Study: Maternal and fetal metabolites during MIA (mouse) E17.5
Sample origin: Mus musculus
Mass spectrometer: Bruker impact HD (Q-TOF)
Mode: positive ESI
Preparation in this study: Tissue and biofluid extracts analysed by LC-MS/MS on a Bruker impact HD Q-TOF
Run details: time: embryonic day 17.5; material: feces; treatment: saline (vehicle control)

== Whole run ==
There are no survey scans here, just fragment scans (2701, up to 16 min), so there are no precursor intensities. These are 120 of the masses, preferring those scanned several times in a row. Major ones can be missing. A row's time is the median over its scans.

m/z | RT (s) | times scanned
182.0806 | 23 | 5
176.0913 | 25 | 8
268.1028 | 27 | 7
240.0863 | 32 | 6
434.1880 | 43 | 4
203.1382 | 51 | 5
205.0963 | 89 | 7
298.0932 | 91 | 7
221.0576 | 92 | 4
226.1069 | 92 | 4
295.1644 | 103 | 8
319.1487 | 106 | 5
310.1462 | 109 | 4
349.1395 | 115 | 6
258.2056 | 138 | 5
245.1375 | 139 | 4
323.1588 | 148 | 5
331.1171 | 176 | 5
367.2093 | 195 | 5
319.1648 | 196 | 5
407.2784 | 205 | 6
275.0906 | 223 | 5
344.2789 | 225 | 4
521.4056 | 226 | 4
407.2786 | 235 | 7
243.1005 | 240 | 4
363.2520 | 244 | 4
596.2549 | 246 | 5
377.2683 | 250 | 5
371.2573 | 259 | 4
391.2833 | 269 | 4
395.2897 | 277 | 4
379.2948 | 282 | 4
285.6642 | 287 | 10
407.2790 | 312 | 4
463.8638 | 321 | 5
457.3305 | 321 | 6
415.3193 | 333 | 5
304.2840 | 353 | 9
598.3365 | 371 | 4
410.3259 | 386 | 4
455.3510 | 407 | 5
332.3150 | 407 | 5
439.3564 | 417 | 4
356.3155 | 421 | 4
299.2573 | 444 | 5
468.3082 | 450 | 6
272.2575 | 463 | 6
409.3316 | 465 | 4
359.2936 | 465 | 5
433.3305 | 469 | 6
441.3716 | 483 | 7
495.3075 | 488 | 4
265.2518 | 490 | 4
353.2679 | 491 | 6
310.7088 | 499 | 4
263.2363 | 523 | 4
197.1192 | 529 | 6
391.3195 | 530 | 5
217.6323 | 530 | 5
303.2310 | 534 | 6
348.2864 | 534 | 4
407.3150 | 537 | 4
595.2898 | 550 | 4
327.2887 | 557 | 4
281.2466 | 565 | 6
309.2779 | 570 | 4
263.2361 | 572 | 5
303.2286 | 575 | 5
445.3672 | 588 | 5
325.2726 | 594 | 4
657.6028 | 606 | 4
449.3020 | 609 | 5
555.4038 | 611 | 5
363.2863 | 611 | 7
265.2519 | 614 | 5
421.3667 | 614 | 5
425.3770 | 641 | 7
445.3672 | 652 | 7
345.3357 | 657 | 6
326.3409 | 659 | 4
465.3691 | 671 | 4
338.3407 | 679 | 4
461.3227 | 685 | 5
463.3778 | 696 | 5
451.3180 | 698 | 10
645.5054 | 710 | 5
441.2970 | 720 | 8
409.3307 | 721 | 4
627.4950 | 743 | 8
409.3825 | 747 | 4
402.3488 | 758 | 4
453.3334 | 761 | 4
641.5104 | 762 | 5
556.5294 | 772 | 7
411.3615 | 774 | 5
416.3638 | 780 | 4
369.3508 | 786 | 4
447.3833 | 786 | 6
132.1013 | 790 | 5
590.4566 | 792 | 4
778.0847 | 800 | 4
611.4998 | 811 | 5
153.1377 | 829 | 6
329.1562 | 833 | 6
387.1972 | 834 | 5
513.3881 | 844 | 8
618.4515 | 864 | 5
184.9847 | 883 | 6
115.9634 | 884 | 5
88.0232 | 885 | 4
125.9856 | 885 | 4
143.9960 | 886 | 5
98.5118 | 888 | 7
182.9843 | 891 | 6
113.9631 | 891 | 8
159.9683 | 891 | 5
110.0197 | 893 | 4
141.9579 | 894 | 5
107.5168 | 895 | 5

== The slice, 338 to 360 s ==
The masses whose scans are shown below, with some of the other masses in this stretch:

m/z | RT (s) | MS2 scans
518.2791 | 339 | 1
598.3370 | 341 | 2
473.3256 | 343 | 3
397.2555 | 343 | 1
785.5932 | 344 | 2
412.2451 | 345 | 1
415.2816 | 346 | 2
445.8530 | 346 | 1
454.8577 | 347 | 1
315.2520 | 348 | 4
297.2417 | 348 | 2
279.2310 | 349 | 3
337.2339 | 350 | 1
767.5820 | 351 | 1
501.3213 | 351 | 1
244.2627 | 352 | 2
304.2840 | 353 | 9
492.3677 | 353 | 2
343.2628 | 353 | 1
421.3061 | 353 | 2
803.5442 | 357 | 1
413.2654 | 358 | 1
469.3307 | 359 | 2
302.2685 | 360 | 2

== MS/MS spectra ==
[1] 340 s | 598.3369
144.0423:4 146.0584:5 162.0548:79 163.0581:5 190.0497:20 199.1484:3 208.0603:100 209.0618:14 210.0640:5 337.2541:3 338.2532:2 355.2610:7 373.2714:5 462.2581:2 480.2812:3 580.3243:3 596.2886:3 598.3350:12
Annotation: No formula scored well. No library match. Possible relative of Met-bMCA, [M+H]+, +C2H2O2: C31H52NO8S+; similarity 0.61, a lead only.

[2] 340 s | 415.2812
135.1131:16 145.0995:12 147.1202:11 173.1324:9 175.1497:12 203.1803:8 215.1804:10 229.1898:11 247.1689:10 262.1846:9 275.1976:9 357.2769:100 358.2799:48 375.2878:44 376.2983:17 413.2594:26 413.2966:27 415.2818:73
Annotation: Likely ChenoDeoxyCholic acid, CC(CCC(=O)O)C1CCC2C3C(O)CC4CC(O)CCC4(C)C3CCC12C or a close isomer (C24H40O4, [M+Na]+). This scan alone may not settle the call. (p = 0.85).
Fragment ions: 145.0995: C11H13+; 173.1324: C13H17+; 247.1689: C16H23O2+; 415.2818: precursor

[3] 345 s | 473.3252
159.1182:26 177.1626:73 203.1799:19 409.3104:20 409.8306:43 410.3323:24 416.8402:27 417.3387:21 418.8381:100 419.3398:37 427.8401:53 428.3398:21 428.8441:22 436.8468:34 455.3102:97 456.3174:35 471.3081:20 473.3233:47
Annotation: Tentative composition C29H45O5+. Some main peaks are unassigned, so the spectrum may be mixed.

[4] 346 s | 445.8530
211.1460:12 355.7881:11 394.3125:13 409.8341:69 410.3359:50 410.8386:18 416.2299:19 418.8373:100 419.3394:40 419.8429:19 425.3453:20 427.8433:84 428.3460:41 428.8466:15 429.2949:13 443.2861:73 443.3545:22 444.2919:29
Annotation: Precursor loses H2O to 427.8433. No formula scored well. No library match.

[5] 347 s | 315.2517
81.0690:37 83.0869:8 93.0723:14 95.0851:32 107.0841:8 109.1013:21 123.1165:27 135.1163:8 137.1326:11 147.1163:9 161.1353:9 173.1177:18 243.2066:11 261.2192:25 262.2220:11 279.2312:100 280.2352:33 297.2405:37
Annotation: The ion is C18H35O4+. (p = 1.00).
Fragment ions: 81.0690: C6H9+; 95.0851: C7H11+; 107.0841: C8H11+; 109.1013: C8H13+; 123.1165: C9H15+; 135.1163: C10H15+; 137.1326: C10H17+; 147.1163: C11H15+; 173.1177: C9H17O3+; 261.2192: C18H29O+ loss of 3 H2O; 279.2312: C18H31O2+ loss of 2 H2O; 297.2405: C18H33O3+ loss of H2O

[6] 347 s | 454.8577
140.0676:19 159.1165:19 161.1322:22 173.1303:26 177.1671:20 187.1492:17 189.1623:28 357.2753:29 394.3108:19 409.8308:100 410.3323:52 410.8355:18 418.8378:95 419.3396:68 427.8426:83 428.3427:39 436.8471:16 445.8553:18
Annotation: Precursor loses H2O to 436.8471, 2 H2O to 418.8378. By mass alone: 161.1322 C12H17+, 159.1165 C12H15+. No formula scored well. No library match.

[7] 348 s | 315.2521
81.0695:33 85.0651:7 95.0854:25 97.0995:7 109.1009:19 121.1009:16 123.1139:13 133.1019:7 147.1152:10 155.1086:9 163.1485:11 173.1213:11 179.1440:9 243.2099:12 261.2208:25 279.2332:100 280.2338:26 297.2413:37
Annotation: The ion is C18H35O4+. (p = 1.00).
Fragment ions: 81.0695: C6H9+; 85.0651: C5H9O+; 95.0854: C7H11+; 109.1009: C8H13+; 121.1009: C9H13+; 147.1152: C11H15+; 163.1485: C12H19+; 243.2099: C18H27+; 261.2208: C18H29O+ loss of 3 H2O; 297.2413: C18H33O3+ loss of H2O

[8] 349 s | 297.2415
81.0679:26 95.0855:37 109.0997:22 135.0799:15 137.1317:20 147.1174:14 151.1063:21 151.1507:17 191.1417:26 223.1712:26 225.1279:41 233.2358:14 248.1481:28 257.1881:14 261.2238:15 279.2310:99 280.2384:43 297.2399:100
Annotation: The ion is C18H33O3+.

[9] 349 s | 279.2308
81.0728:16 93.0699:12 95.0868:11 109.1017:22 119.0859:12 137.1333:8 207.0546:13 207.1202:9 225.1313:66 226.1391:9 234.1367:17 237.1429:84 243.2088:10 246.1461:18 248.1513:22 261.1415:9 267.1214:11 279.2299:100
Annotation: Tentative composition C18H31O2+. Some main peaks are unassigned, so the spectrum may be mixed.

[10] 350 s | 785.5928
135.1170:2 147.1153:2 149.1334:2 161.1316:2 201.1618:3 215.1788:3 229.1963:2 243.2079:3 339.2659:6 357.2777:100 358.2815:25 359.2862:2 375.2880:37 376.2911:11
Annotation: Elutes with scan 2, and together they fit one molecule, C24H40O4, as [M+Na]+ there and [2M+H]+ here. The ion is then C48H81O8+.
Fragment ions: 339.2659: C24H35O+; 357.2777: C24H37O2+; 375.2880: C24H39O3+

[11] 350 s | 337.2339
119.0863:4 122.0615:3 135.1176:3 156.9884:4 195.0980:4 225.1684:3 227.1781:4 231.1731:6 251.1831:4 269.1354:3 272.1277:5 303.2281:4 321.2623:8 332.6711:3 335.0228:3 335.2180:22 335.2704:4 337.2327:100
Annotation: The ion is C18H34NaO4+. Another ion of the same compound would help confirm this.

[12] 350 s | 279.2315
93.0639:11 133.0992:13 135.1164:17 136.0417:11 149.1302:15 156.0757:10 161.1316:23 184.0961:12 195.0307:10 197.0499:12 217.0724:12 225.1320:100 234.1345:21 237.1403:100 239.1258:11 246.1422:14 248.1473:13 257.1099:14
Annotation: Tentative composition C18H31O2+. Some main peaks are unassigned, so the spectrum may be mixed.

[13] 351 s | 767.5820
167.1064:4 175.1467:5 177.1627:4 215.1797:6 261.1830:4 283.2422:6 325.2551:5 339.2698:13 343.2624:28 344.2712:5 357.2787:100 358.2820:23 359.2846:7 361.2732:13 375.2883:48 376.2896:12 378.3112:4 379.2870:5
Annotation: C48H79O7+; most likely C48H78O7 as [M+H]+. No structure assigned. (p = 0.86).
Structure candidates for C48H78O7 [M+H]+, most likely first: CC(CCC(=O)OC1CCC2(C)C(C1)CC(O)C1C2CCC2(C)C(C(C)CCC(=O)O)CCC12)C1CCC2C3C(O)CC4CC(O)CCC4(C)C3CCC12C: 0.12; CC(CCC(=O)OC1CCC2(C)C(CCC3C2CC(O)C2(C)C(C(C)CCC(=O)O)CCC32)C1)C1CCC2C3CCC4CC(O)CCC4(C)C3CC(O)C12C: 0.08; CC(CCC(=O)O)C1CCC2C3C(O)CC4CC(OC(=O)CCC(C)C5CCC6C7CCC8CC(O)CCC8(C)C7CC(O)C56C)CCC4(C)C3CCC12C: 0.03; CC(CCC(=O)OC1CCC2(C)C(C1)CC(O)C1C2CCC2(C)C(C(C)CCC(=O)O)CCC12)C1CCC2C3CC(O)C4CC(O)CCC4(C)C3CCC12C: 0.03; CC(CCC(=O)OC1CC2CC(O)CCC2(C)C2CCC3(C)C(C(C)CCC(=O)O)CCC3C12)C1CCC2C3C(O)CC4CC(O)CCC4(C)C3CCC12C: 0.03; something else: 0.71
Fragment ions: 167.1064: C10H15O2+; 175.1467: C13H19+; 177.1627: C13H21+; 215.1797: C16H23+; 261.1830: C17H25O2+; 283.2422: C21H31+; 343.2624: C23H35O2+; 357.2787: C24H37O2+; 361.2732: C23H37O3+; 375.2883: C24H39O3+

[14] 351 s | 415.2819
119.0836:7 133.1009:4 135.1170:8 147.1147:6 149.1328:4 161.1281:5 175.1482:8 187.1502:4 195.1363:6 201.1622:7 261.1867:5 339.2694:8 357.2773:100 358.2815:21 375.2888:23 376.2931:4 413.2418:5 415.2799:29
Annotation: Likely ChenoDeoxyCholic acid, CC(CCC(=O)O)C1CCC2C3C(O)CC4CC(O)CCC4(C)C3CCC12C or a close isomer (C24H40O4, [M+Na]+). (p = 0.88).
Fragment ions: 133.1009: C10H13+; 135.1170: C10H15+; 175.1482: C13H19+; 195.1363: C12H19O2+; 201.1622: C15H21+; 357.2773: C24H37O2+; 375.2888: C24H39O3+ loss of HNaO; 415.2799: precursor

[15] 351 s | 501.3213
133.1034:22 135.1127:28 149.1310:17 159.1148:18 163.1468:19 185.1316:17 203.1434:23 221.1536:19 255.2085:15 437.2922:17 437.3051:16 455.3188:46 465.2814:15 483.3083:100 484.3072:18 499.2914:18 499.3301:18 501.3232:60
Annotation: Precursor loses H2O to 483.3083, CH2O2 + H2O to 437.3051. By mass alone: 163.1468 C12H19+. No formula scored well. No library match.

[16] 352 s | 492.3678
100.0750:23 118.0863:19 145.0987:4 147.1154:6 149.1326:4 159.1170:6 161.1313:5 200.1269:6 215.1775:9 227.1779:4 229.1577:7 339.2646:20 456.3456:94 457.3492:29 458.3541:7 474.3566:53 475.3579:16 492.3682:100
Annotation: C29H50NO5+; most likely C29H49NO5 as [M+H]+. No structure assigned. (p = 0.84). Class: Steroids and steroid derivatives.
Structure candidates for C29H49NO5 [M+H]+, most likely first: CC(CCC(=O)NCCCCC(=O)O)C1CCC2C3CC(O)C4CC(O)CCC4(C)C3CCC12C (in silico): 0.06; Val-UDCA, CC(C)C(NC(=O)CCC(C)C1CCC2C3C(O)CC4CC(O)CCC4(C)C3CCC12C)C(=O)O: 0.04; something else: 0.90
Fragment ions: 100.0750: C5H10NO+; 118.0863: C5H12NO2+; 147.1154: C11H15+; 149.1326: C11H17+; 159.1170: C12H15+; 161.1313: C12H17+; 200.1269: C10H18NO3+; 215.1775: C16H23+; 227.1779: C17H23+; 229.1577: C16H21O+; 456.3456: C29H46NO3+ loss of 2 H2O; 474.3566: C29H48NO4+ loss of H2O

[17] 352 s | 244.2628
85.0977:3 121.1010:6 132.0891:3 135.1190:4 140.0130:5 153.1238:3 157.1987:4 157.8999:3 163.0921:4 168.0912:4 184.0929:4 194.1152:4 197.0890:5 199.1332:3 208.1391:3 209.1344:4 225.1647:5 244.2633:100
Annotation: Tentative composition C15H34NO+.

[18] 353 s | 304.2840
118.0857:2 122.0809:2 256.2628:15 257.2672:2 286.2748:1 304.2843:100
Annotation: [M+H]+ of C17H37NO3; a weak lead is N,N-bis(2-hydroxyethyl)tridecan-1-amine oxide, CCCCCCCCCCCCC[N+]([O-])(CCO)CCO or something close to it. (p = 0.52).
Structure candidates for C17H37NO3 [M+H]+, most likely first: N,N-bis(2-hydroxyethyl)tridecan-1-amine oxide, CCCCCCCCCCCCC[N+]([O-])(CCO)CCO: 0.40; something else: 0.60
Fragment ions: 118.0857: C5H12NO2+; 122.0809: C4H12NO3+; 256.2628: C16H34NO+ loss of CH4O2; 286.2748: C17H36NO2+ loss of H2O; 304.2843: precursor

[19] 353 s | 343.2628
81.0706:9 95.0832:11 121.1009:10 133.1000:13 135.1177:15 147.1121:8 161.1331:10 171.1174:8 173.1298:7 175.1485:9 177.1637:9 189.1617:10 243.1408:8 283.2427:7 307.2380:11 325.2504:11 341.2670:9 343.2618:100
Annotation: The ion is C23H35O2+. This scan alone may not settle the call.

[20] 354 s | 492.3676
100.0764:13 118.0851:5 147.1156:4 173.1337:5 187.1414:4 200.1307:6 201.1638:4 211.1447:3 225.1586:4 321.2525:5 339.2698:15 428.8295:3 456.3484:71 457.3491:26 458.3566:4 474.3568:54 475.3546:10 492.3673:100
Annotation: Tentative composition C29H50NO5+. Another ion of the same compound would help confirm this. (p = 0.64).
Fragment ions: 147.1156: C11H15+; 201.1638: C15H21+; 456.3484: C29H46NO3+ loss of 2 H2O; 474.3568: C29H48NO4+ loss of H2O; 492.3673: precursor

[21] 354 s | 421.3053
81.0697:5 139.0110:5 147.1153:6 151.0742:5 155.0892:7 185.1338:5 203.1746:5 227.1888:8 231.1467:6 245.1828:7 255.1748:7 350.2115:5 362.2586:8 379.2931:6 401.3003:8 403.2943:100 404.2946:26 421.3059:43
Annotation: Tentative composition C24H41N2O4+. (p = 0.69).
Fragment ions: 81.0697: C6H9+; 147.1153: C11H15+; 151.0742: C9H11O2+; 203.1746: C10H23N2O2+; 231.1467: C14H19N2O+; 379.2931: C22H39N2O3+ loss of C2H2O; 403.2943: C24H39N2O3+ loss of H2O; 421.3059: precursor

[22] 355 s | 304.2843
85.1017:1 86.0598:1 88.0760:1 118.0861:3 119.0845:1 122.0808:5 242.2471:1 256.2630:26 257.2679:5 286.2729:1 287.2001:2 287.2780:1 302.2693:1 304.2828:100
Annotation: [M+H]+ of C17H37NO3; a weak lead is N,N-bis(2-hydroxyethyl)tridecan-1-amine oxide, CCCCCCCCCCCCC[N+]([O-])(CCO)CCO or something close to it. (p = 0.52).
Structure candidates for C17H37NO3 [M+H]+, most likely first: N,N-bis(2-hydroxyethyl)tridecan-1-amine oxide, CCCCCCCCCCCCC[N+]([O-])(CCO)CCO: 0.39; something else: 0.61
Fragment ions: 118.0861: C5H12NO2+; 122.0808: C4H12NO3+; 256.2630: C16H34NO+ loss of CH4O2; 304.2828: precursor

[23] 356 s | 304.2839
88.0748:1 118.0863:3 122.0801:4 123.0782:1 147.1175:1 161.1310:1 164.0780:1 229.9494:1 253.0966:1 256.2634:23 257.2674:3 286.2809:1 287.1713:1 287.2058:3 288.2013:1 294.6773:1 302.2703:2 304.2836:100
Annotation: C17H38NO3+; most likely C17H37NO3 as [M+H]+. No structure assigned. This scan alone may not settle the call. (p = 0.74).
Fragment ions: 88.0748: C4H10NO+; 118.0863: C5H12NO2+; 122.0801: C4H12NO3+; 256.2634: C16H34NO+ loss of CH4O2; 304.2836: precursor

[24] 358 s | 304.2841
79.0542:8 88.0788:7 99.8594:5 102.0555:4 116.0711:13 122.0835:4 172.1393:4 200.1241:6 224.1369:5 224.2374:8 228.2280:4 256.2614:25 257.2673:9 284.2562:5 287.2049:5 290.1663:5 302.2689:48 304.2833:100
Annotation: Tentative composition C17H38NO3+.

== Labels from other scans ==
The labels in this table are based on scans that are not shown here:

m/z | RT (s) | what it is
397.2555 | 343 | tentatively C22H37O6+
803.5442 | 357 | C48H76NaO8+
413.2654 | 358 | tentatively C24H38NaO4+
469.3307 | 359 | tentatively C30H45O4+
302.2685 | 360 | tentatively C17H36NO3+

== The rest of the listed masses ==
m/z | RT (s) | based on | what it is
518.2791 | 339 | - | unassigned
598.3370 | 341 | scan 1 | unassigned
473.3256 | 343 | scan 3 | tentatively C29H45O5+ (the spectrum may be mixed)
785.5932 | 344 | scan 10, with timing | probably [2M+H]+ of the molecule that gives 415.2816 (likely ChenoDeoxyCholic acid or an isomer)
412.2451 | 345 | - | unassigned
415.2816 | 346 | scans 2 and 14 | likely ChenoDeoxyCholic acid or an isomer, C24H40O4 [M+Na]+
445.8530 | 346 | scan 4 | unassigned
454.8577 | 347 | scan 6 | unassigned
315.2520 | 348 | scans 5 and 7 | C18H35O4+
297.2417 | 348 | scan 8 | probably C18H33O3+
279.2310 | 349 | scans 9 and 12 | tentatively C18H31O2+ (the spectrum may be mixed)
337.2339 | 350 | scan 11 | probably C18H34NaO4+
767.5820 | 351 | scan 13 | probably C48H78O7 [M+H]+
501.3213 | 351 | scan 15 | unassigned
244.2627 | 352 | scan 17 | tentatively C15H34NO+
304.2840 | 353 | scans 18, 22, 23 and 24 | tentatively N,N-bis(2-hydroxyethyl)tridecan-1-amine oxide or an isomer, C17H37NO3 [M+H]+, usually a lab contaminant
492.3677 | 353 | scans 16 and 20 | probably C29H49NO5 [M+H]+
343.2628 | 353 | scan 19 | probably C23H35O2+
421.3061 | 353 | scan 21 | tentatively C24H41N2O4+

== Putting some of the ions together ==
- At 346 s, 2 masses probably come from one molecule, likely ChenoDeoxyCholic acid or an isomer (C24H40O4): 415.2816 [M+Na]+ and 785.5932 [2M+H]+.